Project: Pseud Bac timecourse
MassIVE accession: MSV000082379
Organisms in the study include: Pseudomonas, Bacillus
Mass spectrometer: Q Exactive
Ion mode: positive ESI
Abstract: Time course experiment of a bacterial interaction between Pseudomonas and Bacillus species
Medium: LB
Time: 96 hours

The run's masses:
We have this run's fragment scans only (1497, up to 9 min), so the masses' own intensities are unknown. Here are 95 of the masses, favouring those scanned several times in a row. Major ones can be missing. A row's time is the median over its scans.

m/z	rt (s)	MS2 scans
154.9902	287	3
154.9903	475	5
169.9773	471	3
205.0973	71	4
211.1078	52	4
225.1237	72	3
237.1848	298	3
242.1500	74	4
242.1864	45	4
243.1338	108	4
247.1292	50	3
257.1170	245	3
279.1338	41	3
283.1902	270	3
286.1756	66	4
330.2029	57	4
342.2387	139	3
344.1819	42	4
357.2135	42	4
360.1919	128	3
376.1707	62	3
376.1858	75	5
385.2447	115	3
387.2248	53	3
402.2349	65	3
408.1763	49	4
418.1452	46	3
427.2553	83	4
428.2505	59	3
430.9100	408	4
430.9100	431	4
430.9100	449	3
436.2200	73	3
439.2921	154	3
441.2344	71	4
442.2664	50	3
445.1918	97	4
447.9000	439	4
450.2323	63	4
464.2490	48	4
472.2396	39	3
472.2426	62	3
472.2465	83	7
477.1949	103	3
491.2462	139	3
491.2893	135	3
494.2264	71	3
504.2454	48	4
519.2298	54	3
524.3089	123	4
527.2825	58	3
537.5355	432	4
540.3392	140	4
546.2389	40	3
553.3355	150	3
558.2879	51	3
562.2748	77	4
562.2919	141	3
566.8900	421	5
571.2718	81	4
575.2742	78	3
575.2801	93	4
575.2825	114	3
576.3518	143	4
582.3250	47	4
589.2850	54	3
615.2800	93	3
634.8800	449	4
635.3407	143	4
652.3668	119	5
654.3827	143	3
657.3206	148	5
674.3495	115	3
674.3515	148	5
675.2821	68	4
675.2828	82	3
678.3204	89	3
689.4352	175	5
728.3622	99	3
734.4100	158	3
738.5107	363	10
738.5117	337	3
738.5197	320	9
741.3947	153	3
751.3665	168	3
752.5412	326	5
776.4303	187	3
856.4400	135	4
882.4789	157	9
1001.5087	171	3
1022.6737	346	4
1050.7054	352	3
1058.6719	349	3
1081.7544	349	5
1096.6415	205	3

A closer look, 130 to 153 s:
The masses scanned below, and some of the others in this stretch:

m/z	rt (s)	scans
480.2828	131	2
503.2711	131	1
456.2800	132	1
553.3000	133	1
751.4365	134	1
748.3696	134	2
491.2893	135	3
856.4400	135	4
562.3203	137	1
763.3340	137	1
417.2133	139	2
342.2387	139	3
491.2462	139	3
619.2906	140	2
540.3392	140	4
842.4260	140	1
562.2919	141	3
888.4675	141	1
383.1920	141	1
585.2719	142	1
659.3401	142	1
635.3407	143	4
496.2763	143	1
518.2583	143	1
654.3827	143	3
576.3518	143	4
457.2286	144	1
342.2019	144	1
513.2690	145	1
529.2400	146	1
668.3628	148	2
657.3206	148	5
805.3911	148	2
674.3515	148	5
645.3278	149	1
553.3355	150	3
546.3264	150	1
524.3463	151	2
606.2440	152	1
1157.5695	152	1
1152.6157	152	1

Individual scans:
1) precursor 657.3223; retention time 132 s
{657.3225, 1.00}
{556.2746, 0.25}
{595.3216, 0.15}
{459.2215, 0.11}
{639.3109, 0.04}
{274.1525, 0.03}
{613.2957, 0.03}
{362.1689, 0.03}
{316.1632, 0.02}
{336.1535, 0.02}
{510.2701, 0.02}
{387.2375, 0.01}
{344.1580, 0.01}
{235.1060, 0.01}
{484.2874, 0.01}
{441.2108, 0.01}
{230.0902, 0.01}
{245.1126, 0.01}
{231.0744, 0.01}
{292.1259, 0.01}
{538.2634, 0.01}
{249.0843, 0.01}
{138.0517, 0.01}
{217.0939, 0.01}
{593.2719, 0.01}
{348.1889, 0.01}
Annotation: Likely formula C30H46N6O9 ([M+Na]+, ion C30H46N6NaO9+). Estimated probability 1.00. Class: Polypeptides.
Fragment ions:
  230.0902 C10H13N3NaO2+
  235.1060 C10H16N2NaO3+
  274.1525 C13H21N3NaO2+
  316.1632 C15H23N3NaO3+
  336.1535 C14H23N3NaO5+
  362.1689 C16H25N3NaO5+
  595.3216 C29H44N6NaO6+
  613.2957 C28H42N6NaO8+
  639.3109 C30H44N6NaO8+
  657.3225 C30H46N6NaO9+ (precursor)
Structure candidates for C30H46N6O9 [M+Na]+, most likely first:
  CC(C)CC(NC(=O)C1CCCN1C(=O)C1CCC(=O)N1)C(=O)N1CCCC1C(=O)N1CCCC1C(=O)NC(C(=O)O)C(C)O (in silico) 13%
  CCC(C)C(NC(=O)C1CCCN1C(=O)C1CCC(=O)N1)C(=O)N1CCCC1C(=O)N1CCCC1C(=O)NC(C(=O)O)C(C)O (in silico) 7%
  not listed 80%

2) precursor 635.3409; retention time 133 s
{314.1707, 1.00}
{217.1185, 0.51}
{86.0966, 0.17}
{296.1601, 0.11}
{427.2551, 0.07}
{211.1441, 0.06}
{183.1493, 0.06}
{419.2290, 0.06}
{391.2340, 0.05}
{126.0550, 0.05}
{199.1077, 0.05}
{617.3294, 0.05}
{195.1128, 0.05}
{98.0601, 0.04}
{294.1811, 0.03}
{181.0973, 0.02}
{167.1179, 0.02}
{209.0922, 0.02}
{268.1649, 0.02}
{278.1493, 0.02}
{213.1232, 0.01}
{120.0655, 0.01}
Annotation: Likely formula C30H46N6O9 ([M+H]+, ion C30H47N6O9+). Estimated probability 0.94. Class: Polypeptides.
Fragment ions:
  86.0966 C5H12N+
  126.0550 C6H8NO2+
  183.1493 C10H19N2O+
  195.1128 C10H15N2O2+
  199.1077 C9H15N2O3+
  211.1441 C11H19N2O2+
  217.1185 C9H17N2O4+
  296.1601 C14H22N3O4+
  314.1707 C14H24N3O5+
  427.2551 C20H35N4O6+
  617.3294 C30H45N6O8+
Structure candidates for C30H46N6O9 [M+H]+, most likely first:
  CC(C)CC(NC(=O)C1CCCN1C(=O)C1CCC(=O)N1)C(=O)N1CCCC1C(=O)N1CCCC1C(=O)NC(C(=O)O)C(C)O (in silico) 13%
  CCC(C)C(NC(=O)C1CCCN1C(=O)C1CCC(=O)N1)C(=O)N1CCCC1C(=O)N1CCCC1C(=O)NC(C(=O)O)C(C)O (in silico) 3%
  not listed 84%

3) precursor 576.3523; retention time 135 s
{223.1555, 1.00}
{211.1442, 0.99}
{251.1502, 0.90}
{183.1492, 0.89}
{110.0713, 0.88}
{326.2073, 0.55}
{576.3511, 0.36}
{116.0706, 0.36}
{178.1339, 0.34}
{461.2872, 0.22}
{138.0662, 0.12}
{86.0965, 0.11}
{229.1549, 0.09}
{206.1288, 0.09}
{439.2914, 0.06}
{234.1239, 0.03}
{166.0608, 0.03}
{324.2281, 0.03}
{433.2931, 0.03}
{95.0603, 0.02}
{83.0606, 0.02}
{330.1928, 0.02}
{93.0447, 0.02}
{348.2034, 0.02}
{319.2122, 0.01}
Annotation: Likely formula C28H45N7O6 ([M+H]+, ion C28H46N7O6+). Estimated probability 0.99. Class: Polypeptides.
Fragment ions:
  86.0965 C5H12N+
  110.0713 C5H8N3+
  116.0706 C5H10NO2+
  138.0662 C6H8N3O+
  178.1339 C10H16N3+
  183.1492 C10H19N2O+
  206.1288 C11H16N3O+
  211.1442 C11H19N2O2+
  223.1555 C11H19N4O+
  229.1549 C11H21N2O3+
  251.1502 C12H19N4O2+
  326.2073 C16H28N3O4+
  439.2914 C22H39N4O5+
  461.2872 C23H37N6O4+
  576.3511 C28H46N7O6+ (precursor)

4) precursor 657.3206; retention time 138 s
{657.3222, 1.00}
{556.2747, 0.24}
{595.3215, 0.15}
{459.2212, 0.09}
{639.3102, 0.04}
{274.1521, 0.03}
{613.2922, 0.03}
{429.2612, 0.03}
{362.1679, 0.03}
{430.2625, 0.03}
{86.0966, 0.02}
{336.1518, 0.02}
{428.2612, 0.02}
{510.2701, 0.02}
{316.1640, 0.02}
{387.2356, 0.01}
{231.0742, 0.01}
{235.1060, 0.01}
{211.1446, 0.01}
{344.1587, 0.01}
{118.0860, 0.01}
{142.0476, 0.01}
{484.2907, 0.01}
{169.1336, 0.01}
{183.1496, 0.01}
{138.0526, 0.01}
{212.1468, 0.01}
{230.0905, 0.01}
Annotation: Likely formula C30H46N6O9 ([M+Na]+, ion C30H46N6NaO9+). Estimated probability 0.98. Class: Polypeptides.
Fragment ions:
  86.0966 C5H12N+
  231.0742 C10H12N2NaO3+
  235.1060 C10H16N2NaO3+
  316.1640 C15H23N3NaO3+
  430.2625 C17H37N5NaO6+
  595.3215 C29H44N6NaO6+
  639.3102 C30H44N6NaO8+
  657.3222 C30H46N6NaO9+ (precursor)
Structure candidates for C30H46N6O9 [M+Na]+, most likely first:
  CC(C)CC(NC(=O)C1CCCN1C(=O)C1CCC(=O)N1)C(=O)N1CCCC1C(=O)N1CCCC1C(=O)NC(C(=O)O)C(C)O (in silico) 13%
  CCC(C)C(NC(=O)C1CCCN1C(=O)C1CCC(=O)N1)C(=O)N1CCCC1C(=O)N1CCCC1C(=O)NC(C(=O)O)C(C)O (in silico) 7%
  not listed 80%

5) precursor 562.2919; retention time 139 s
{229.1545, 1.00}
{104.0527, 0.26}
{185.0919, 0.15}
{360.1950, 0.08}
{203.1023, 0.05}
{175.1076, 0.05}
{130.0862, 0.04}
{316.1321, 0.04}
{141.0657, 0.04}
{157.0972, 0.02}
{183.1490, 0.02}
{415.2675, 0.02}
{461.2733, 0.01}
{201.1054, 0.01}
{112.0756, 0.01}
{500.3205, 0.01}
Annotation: Likely formula C24H43N5O8S ([M+H]+, ion C24H44N5O8S+). Estimated probability 0.90.
Fragment ions:
  104.0527 C4H10NS+
  130.0862 C6H12NO2+
  175.1076 C7H15N2O3+
  185.0919 C8H13N2O3+
  203.1023 C8H15N2O4+
  229.1545 C11H21N2O3+
  316.1321 C13H22N3O4S+
  360.1950 C16H30N3O4S+

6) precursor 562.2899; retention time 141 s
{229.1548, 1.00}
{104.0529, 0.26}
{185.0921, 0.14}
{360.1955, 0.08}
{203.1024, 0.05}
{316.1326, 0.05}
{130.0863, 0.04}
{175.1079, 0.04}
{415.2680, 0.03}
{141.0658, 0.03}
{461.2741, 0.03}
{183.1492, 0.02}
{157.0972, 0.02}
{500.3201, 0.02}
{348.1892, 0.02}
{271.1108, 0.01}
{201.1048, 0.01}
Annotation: Likely formula C24H43N5O8S ([M+H]+, ion C24H44N5O8S+). Estimated probability 0.90.
Fragment ions:
  104.0529 C4H10NS+
  130.0863 C6H12NO2+
  175.1079 C7H15N2O3+
  185.0921 C8H13N2O3+
  203.1024 C8H15N2O4+
  229.1548 C11H21N2O3+
  316.1326 C13H22N3O4S+
  360.1955 C16H30N3O4S+

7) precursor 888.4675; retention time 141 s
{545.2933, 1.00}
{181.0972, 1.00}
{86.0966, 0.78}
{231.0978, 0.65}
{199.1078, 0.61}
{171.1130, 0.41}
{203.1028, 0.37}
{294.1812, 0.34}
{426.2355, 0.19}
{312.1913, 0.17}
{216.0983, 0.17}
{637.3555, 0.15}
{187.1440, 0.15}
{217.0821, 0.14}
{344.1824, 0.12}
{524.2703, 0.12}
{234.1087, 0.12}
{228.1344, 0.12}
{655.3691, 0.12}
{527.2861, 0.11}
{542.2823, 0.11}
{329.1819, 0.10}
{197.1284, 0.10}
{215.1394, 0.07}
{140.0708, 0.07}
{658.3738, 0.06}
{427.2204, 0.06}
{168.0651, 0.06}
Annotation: Likely formula C38H65N9O15 ([M+H]+, ion C38H66N9O15+). Estimated probability 0.80. Class: Polypeptides.
Fragment ions:
  86.0966 C5H12N+
  140.0708 C7H10NO2+
  168.0651 C8H10NO3+
  171.1130 C8H15N2O2+
  181.0972 C9H13N2O2+
  187.1440 C9H19N2O2+
  197.1284 C10H17N2O2+
  199.1078 C9H15N2O3+
  203.1028 C8H15N2O4+
  215.1394 C10H19N2O3+
  216.0983 C8H14N3O4+
  217.0821 C8H13N2O5+
  228.1344 C10H18N3O3+
  231.0978 C9H15N2O5+
  234.1087 C8H16N3O5+
  294.1812 C15H24N3O3+
  312.1913 C15H26N3O4+

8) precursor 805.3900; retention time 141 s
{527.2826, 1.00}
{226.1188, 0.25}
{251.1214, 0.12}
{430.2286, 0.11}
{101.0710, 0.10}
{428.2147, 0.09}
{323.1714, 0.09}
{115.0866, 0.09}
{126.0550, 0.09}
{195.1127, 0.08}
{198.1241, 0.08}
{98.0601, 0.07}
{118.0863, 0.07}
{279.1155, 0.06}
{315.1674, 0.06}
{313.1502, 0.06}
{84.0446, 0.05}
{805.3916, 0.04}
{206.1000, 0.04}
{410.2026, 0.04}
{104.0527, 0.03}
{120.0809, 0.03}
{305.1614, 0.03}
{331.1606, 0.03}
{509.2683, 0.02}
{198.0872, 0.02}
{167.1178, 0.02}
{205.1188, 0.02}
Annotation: Likely formula C37H56N8O10S ([M+H]+, ion C37H57N8O10S+). Estimated probability 0.93.
Fragment ions:
  84.0446 C4H6NO+
  98.0601 C5H8NO+
  101.0710 C4H9N2O+
  115.0866 C5H11N2O+
  118.0863 C5H12NO2+
  126.0550 C6H8NO2+
  198.1241 C9H16N3O2+
  226.1188 C10H16N3O3+
  805.3916 C37H57N8O10S+ (precursor)
Structure candidates for C37H56N8O10S [M+H]+, most likely first:
  CSCCC(N)C(=O)NC(Cc1ccccc1)C(=O)N1CCCC1C(=O)N1CCCC1C(=O)NC(CCC(N)=O)C(=O)NC(CO)C(=O)NC(C(=O)O)C(C)C (in silico) 19%
  not listed 81%

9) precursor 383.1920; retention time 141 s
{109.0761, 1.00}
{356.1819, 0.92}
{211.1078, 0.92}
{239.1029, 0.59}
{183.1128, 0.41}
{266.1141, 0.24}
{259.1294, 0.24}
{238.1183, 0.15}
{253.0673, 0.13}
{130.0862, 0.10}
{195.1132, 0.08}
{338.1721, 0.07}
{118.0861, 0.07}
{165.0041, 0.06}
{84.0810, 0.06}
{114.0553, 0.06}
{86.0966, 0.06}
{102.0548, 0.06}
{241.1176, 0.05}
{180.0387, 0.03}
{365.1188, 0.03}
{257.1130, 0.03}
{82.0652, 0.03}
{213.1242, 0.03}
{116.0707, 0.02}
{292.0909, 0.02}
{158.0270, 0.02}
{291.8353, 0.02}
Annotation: Likely formula C17H26N4O6 ([M+H]+, ion C17H27N4O6+). Estimated probability 0.71.
Fragment ions:
  84.0810 C5H10N+
  86.0966 C5H12N+
  102.0548 C4H8NO2+
  109.0761 C6H9N2+
  114.0553 C5H8NO2+
  118.0861 C5H12NO2+
  130.0862 C6H12NO2+
  183.1128 C9H15N2O2+
  195.1132 C10H15N2O2+
  211.1078 C10H15N2O3+
  238.1183 C11H16N3O3+
  239.1029 C11H15N2O4+
  241.1176 C11H17N2O4+
  259.1294 C11H19N2O5+
  266.1141 C12H16N3O4+
  338.1721 C16H24N3O5+
  356.1819 C16H26N3O6+

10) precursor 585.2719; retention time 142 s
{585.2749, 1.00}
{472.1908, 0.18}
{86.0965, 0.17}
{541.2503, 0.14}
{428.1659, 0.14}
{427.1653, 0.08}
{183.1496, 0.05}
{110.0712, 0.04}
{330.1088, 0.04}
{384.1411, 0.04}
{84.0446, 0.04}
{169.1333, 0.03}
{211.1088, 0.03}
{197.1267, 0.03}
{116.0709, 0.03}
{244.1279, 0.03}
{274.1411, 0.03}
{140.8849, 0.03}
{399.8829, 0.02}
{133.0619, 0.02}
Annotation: By mass alone: 116.0709 C5H10NO2+, 110.0712 C5H8N3+, 86.0965 C5H12N+, 84.0446 C4H6NO+. Formula: undetermined. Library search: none.

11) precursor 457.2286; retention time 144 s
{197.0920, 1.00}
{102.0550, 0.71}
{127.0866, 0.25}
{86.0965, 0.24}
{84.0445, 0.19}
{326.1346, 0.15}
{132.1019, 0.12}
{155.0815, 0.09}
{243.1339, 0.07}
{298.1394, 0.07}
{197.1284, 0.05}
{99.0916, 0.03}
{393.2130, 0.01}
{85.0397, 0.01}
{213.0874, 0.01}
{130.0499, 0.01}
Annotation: Likely formula C20H32N4O8 ([M+H]+, ion C20H33N4O8+). Estimated probability 0.91.
Fragment ions:
  84.0445 C4H6NO+
  86.0965 C5H12N+
  102.0550 C4H8NO2+
  127.0866 C6H11N2O+
  132.1019 C6H14NO2+
  155.0815 C7H11N2O2+
  197.0920 C9H13N2O3+
  197.1284 C10H17N2O2+
  243.1339 C11H19N2O4+
  298.1394 C13H20N3O5+
  326.1346 C14H20N3O6+

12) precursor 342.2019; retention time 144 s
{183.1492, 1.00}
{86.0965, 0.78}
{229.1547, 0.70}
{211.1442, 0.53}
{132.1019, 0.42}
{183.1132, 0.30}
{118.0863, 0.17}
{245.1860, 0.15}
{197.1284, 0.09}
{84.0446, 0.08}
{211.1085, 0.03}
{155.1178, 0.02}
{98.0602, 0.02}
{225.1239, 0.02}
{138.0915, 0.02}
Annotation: Likely formula C16H27N3O5 ([M+H]+, ion C16H28N3O5+). Estimated probability 0.86.
Fragment ions:
  84.0446 C4H6NO+
  86.0965 C5H12N+
  118.0863 C5H12NO2+
  132.1019 C6H14NO2+
  183.1132 C9H15N2O2+
  183.1492 C10H19N2O+
  197.1284 C10H17N2O2+
  211.1442 C11H19N2O2+
  229.1547 C11H21N2O3+
  245.1860 C12H25N2O3+

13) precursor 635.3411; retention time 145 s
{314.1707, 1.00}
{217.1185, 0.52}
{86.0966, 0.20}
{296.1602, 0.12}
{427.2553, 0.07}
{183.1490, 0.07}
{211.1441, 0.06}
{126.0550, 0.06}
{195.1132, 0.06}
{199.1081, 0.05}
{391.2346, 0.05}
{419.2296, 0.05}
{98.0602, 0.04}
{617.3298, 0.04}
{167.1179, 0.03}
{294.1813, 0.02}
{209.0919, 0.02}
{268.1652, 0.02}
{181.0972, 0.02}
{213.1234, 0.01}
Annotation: Likely formula C30H46N6O9 ([M+H]+, ion C30H47N6O9+). Estimated probability 0.94. Class: Polypeptides.
Fragment ions:
  86.0966 C5H12N+
  98.0602 C5H8NO+
  126.0550 C6H8NO2+
  183.1490 C10H19N2O+
  195.1132 C10H15N2O2+
  199.1081 C9H15N2O3+
  211.1441 C11H19N2O2+
  217.1185 C9H17N2O4+
  296.1602 C14H22N3O4+
  314.1707 C14H24N3O5+
  391.2346 C20H31N4O4+
  419.2296 C21H31N4O5+
  427.2553 C20H35N4O6+
Structure candidates for C30H46N6O9 [M+H]+, most likely first:
  CC(C)CC(NC(=O)C1CCCN1C(=O)C1CCC(=O)N1)C(=O)N1CCCC1C(=O)N1CCCC1C(=O)NC(C(=O)O)C(C)O (in silico) 13%
  CCC(C)C(NC(=O)C1CCCN1C(=O)C1CCC(=O)N1)C(=O)N1CCCC1C(=O)N1CCCC1C(=O)NC(C(=O)O)C(C)O (in silico) 3%
  not listed 84%

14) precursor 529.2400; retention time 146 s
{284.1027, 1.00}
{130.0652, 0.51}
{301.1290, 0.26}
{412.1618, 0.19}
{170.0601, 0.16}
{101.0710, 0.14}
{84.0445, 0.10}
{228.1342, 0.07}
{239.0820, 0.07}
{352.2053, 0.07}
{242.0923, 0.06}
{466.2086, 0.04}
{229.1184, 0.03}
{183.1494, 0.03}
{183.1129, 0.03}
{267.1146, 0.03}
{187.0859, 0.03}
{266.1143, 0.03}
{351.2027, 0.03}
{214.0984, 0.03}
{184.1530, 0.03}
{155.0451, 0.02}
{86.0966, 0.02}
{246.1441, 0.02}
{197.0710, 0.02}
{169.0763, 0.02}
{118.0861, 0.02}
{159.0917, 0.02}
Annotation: Likely formula C25H32N6O7 ([M+H]+, ion C25H33N6O7+). Estimated probability 0.94.
Fragment ions:
  84.0445 C4H6NO+
  101.0710 C4H9N2O+
  130.0652 C9H8N+
  170.0601 C11H8NO+
  228.1342 C10H18N3O3+
  239.0820 C14H11N2O2+
  242.0923 C13H12N3O2+
  284.1027 C15H14N3O3+
  412.1618 C20H22N5O5+
  466.2086 C24H28N5O5+

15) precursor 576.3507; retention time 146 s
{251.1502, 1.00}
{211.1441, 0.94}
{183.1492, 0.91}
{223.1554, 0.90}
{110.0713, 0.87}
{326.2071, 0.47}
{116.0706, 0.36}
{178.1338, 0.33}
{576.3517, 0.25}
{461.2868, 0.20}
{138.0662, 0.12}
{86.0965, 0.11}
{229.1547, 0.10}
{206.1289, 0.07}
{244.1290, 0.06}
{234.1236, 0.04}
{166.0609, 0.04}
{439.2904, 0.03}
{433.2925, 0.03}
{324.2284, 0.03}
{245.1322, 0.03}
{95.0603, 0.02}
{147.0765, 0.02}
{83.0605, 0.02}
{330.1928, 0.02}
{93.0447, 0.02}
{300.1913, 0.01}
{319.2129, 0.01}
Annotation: Likely formula C28H45N7O6 ([M+H]+, ion C28H46N7O6+). Estimated probability 0.99. Class: Polypeptides.
Fragment ions:
  86.0965 C5H12N+
  110.0713 C5H8N3+
  116.0706 C5H10NO2+
  138.0662 C6H8N3O+
  166.0609 C7H8N3O2+
  178.1338 C10H16N3+
  183.1492 C10H19N2O+
  206.1289 C11H16N3O+
  211.1441 C11H19N2O2+
  223.1554 C11H19N4O+
  229.1547 C11H21N2O3+
  234.1236 C12H16N3O2+
  244.1290 C10H18N3O4+
  251.1502 C12H19N4O2+
  326.2071 C16H28N3O4+
  461.2868 C23H37N6O4+
  576.3517 C28H46N7O6+ (precursor)

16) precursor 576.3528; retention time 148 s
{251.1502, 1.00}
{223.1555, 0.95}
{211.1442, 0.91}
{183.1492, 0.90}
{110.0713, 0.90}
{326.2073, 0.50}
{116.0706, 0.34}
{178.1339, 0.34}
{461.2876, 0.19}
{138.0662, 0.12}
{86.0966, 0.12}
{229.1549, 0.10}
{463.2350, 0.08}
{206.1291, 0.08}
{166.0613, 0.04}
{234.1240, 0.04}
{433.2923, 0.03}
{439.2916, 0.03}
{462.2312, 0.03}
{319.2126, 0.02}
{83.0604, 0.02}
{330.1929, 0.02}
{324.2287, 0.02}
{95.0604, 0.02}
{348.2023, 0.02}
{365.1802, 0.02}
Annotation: Likely formula C28H45N7O6 ([M+H]+, ion C28H46N7O6+). Estimated probability 0.99. Class: Polypeptides.
Fragment ions:
  86.0966 C5H12N+
  110.0713 C5H8N3+
  116.0706 C5H10NO2+
  138.0662 C6H8N3O+
  166.0613 C7H8N3O2+
  178.1339 C10H16N3+
  183.1492 C10H19N2O+
  206.1291 C11H16N3O+
  211.1442 C11H19N2O2+
  223.1555 C11H19N4O+
  229.1549 C11H21N2O3+
  234.1240 C12H16N3O2+
  251.1502 C12H19N4O2+
  326.2073 C16H28N3O4+
  461.2876 C23H37N6O4+

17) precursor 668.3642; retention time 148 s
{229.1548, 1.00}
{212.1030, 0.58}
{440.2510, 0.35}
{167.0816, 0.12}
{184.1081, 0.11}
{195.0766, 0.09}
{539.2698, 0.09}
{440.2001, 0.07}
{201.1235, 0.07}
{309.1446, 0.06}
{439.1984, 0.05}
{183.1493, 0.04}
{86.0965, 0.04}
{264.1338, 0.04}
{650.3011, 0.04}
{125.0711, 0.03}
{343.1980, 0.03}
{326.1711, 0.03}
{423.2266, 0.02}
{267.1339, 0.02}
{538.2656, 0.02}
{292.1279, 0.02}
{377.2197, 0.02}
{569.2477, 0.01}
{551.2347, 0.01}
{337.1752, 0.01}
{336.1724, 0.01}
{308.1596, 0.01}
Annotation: Likely formula C30H49N7O10 ([M+H]+, ion C30H50N7O10+). Estimated probability 0.97. Class: Peptidomimetics.
Fragment ions:
  86.0965 C5H12N+
  167.0816 C8H11N2O2+
  183.1493 C10H19N2O+
  184.1081 C8H14N3O2+
  195.0766 C9H11N2O3+
  201.1235 C9H17N2O3+
  212.1030 C9H14N3O3+
  229.1548 C11H21N2O3+
  309.1446 C15H21N2O5+
  440.2001 C15H30N5O10+

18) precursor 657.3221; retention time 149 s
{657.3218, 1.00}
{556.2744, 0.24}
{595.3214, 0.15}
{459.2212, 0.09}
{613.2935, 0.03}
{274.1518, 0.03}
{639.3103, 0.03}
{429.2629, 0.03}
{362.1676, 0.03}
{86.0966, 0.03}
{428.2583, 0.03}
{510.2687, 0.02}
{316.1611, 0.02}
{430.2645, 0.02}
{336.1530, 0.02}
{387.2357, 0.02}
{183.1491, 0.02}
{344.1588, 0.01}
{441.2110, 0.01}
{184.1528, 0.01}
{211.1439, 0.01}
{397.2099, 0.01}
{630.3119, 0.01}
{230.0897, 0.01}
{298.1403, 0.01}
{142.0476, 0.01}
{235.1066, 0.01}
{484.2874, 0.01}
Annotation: Likely formula C30H46N6O9 ([M+Na]+, ion C30H46N6NaO9+). Estimated probability 0.98. Class: Polypeptides.
Fragment ions:
  86.0966 C5H12N+
  183.1491 C10H19N2O+
  184.1528 C6H19N5Na+
  336.1530 C14H23N3NaO5+
  344.1588 C16H23N3NaO4+
  556.2744 C26H39N5NaO7+
  595.3214 C29H44N6NaO6+
  613.2935 C28H42N6NaO8+
  639.3103 C30H44N6NaO8+
  657.3218 C30H46N6NaO9+ (precursor)
Structure candidates for C30H46N6O9 [M+Na]+, most likely first:
  CC(C)CC(NC(=O)C1CCCN1C(=O)C1CCC(=O)N1)C(=O)N1CCCC1C(=O)N1CCCC1C(=O)NC(C(=O)O)C(C)O (in silico) 13%
  CCC(C)C(NC(=O)C1CCCN1C(=O)C1CCC(=O)N1)C(=O)N1CCCC1C(=O)N1CCCC1C(=O)NC(C(=O)O)C(C)O (in silico) 7%
  not listed 80%

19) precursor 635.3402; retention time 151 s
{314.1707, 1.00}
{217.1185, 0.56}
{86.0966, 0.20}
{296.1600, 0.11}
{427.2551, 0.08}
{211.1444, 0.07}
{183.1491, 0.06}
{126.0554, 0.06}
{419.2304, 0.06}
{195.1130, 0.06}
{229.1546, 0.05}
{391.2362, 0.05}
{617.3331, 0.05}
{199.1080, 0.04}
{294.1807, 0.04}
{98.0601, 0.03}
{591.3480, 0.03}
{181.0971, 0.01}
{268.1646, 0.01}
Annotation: Likely formula C30H46N6O9 ([M+H]+, ion C30H47N6O9+). Estimated probability 0.94. Class: Polypeptides.
Fragment ions:
  86.0966 C5H12N+
  126.0554 C6H8NO2+
  183.1491 C10H19N2O+
  195.1130 C10H15N2O2+
  199.1080 C9H15N2O3+
  211.1444 C11H19N2O2+
  217.1185 C9H17N2O4+
  229.1546 C11H21N2O3+
  296.1600 C14H22N3O4+
  314.1707 C14H24N3O5+
  427.2551 C20H35N4O6+
Structure candidates for C30H46N6O9 [M+H]+, most likely first:
  CC(C)CC(NC(=O)C1CCCN1C(=O)C1CCC(=O)N1)C(=O)N1CCCC1C(=O)N1CCCC1C(=O)NC(C(=O)O)C(C)O (in silico) 13%
  CCC(C)C(NC(=O)C1CCCN1C(=O)C1CCC(=O)N1)C(=O)N1CCCC1C(=O)N1CCCC1C(=O)NC(C(=O)O)C(C)O (in silico) 3%
  not listed 84%

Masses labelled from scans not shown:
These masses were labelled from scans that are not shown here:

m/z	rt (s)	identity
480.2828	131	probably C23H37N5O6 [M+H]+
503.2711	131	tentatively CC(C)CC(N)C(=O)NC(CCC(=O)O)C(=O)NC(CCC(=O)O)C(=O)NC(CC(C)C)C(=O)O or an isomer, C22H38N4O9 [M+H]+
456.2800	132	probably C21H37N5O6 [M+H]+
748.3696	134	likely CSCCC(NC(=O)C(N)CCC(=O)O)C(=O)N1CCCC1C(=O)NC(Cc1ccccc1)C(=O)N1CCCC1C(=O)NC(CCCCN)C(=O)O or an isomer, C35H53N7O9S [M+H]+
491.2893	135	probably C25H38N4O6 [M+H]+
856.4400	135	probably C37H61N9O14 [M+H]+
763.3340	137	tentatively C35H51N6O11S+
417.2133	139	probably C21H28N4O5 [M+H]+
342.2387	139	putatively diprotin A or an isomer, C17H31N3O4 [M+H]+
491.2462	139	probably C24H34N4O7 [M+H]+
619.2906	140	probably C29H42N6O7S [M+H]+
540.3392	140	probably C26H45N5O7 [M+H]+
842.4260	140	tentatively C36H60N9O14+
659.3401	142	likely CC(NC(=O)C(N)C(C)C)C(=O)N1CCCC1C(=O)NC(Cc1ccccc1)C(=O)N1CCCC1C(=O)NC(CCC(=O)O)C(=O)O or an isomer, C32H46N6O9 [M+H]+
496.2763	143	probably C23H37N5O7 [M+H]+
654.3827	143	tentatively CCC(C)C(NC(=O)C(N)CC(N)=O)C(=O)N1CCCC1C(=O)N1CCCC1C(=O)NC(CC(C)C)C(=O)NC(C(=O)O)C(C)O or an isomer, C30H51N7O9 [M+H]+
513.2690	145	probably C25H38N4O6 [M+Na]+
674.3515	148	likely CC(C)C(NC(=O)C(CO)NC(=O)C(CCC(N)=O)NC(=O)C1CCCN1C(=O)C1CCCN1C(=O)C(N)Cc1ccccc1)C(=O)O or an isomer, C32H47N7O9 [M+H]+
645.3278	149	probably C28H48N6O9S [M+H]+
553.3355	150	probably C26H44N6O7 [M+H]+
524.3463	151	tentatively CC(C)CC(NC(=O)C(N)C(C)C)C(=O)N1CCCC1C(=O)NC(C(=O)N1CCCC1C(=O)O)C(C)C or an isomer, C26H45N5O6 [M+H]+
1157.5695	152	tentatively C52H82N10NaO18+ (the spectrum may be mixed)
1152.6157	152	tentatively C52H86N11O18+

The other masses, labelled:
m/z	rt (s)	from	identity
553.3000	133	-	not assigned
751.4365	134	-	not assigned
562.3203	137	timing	probably [M+Na]+ of the molecule that gives 540.3392 (C26H45N5O7)
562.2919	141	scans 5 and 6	probably C24H43N5O8S [M+H]+
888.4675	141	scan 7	probably C38H65N9O15 [M+H]+
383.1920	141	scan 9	probably C17H26N4O6 [M+H]+
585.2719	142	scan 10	not assigned
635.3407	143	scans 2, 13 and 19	probably C30H46N6O9 [M+H]+
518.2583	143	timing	probably [M+Na]+ of the molecule that gives 496.2763 (C23H37N5O7)
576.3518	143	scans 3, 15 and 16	probably C28H45N7O6 [M+H]+
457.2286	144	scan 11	probably C20H32N4O8 [M+H]+
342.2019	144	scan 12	probably C16H27N3O5 [M+H]+
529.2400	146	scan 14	probably C25H32N6O7 [M+H]+
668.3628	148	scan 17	probably C30H49N7O10 [M+H]+
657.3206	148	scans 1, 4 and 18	probably C30H46N6O9 [M+Na]+
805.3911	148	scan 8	probably C37H56N8O10S [M+H]+
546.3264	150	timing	probably [M+Na]+ of the molecule that gives 524.3463 (C26H45N5O6)
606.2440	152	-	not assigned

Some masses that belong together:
- At 140 s, 2 masses probably come from one molecule, C26H45N5O7: 540.3392 [M+H]+ and 562.3203 [M+Na]+.
- At 143 s, 2 masses probably come from one molecule, C23H37N5O7: 496.2763 [M+H]+ and 518.2583 [M+Na]+.
- At 151 s, 2 masses probably come from one molecule, tentatively CC(C)CC(NC(=O)C(N)C(C)C)C(=O)N1CCCC1C(=O)NC(C(=O)N1CCCC1C(=O)O)C(C)C or an isomer (C26H45N5O6): 524.3463 [M+H]+ and 546.3264 [M+Na]+.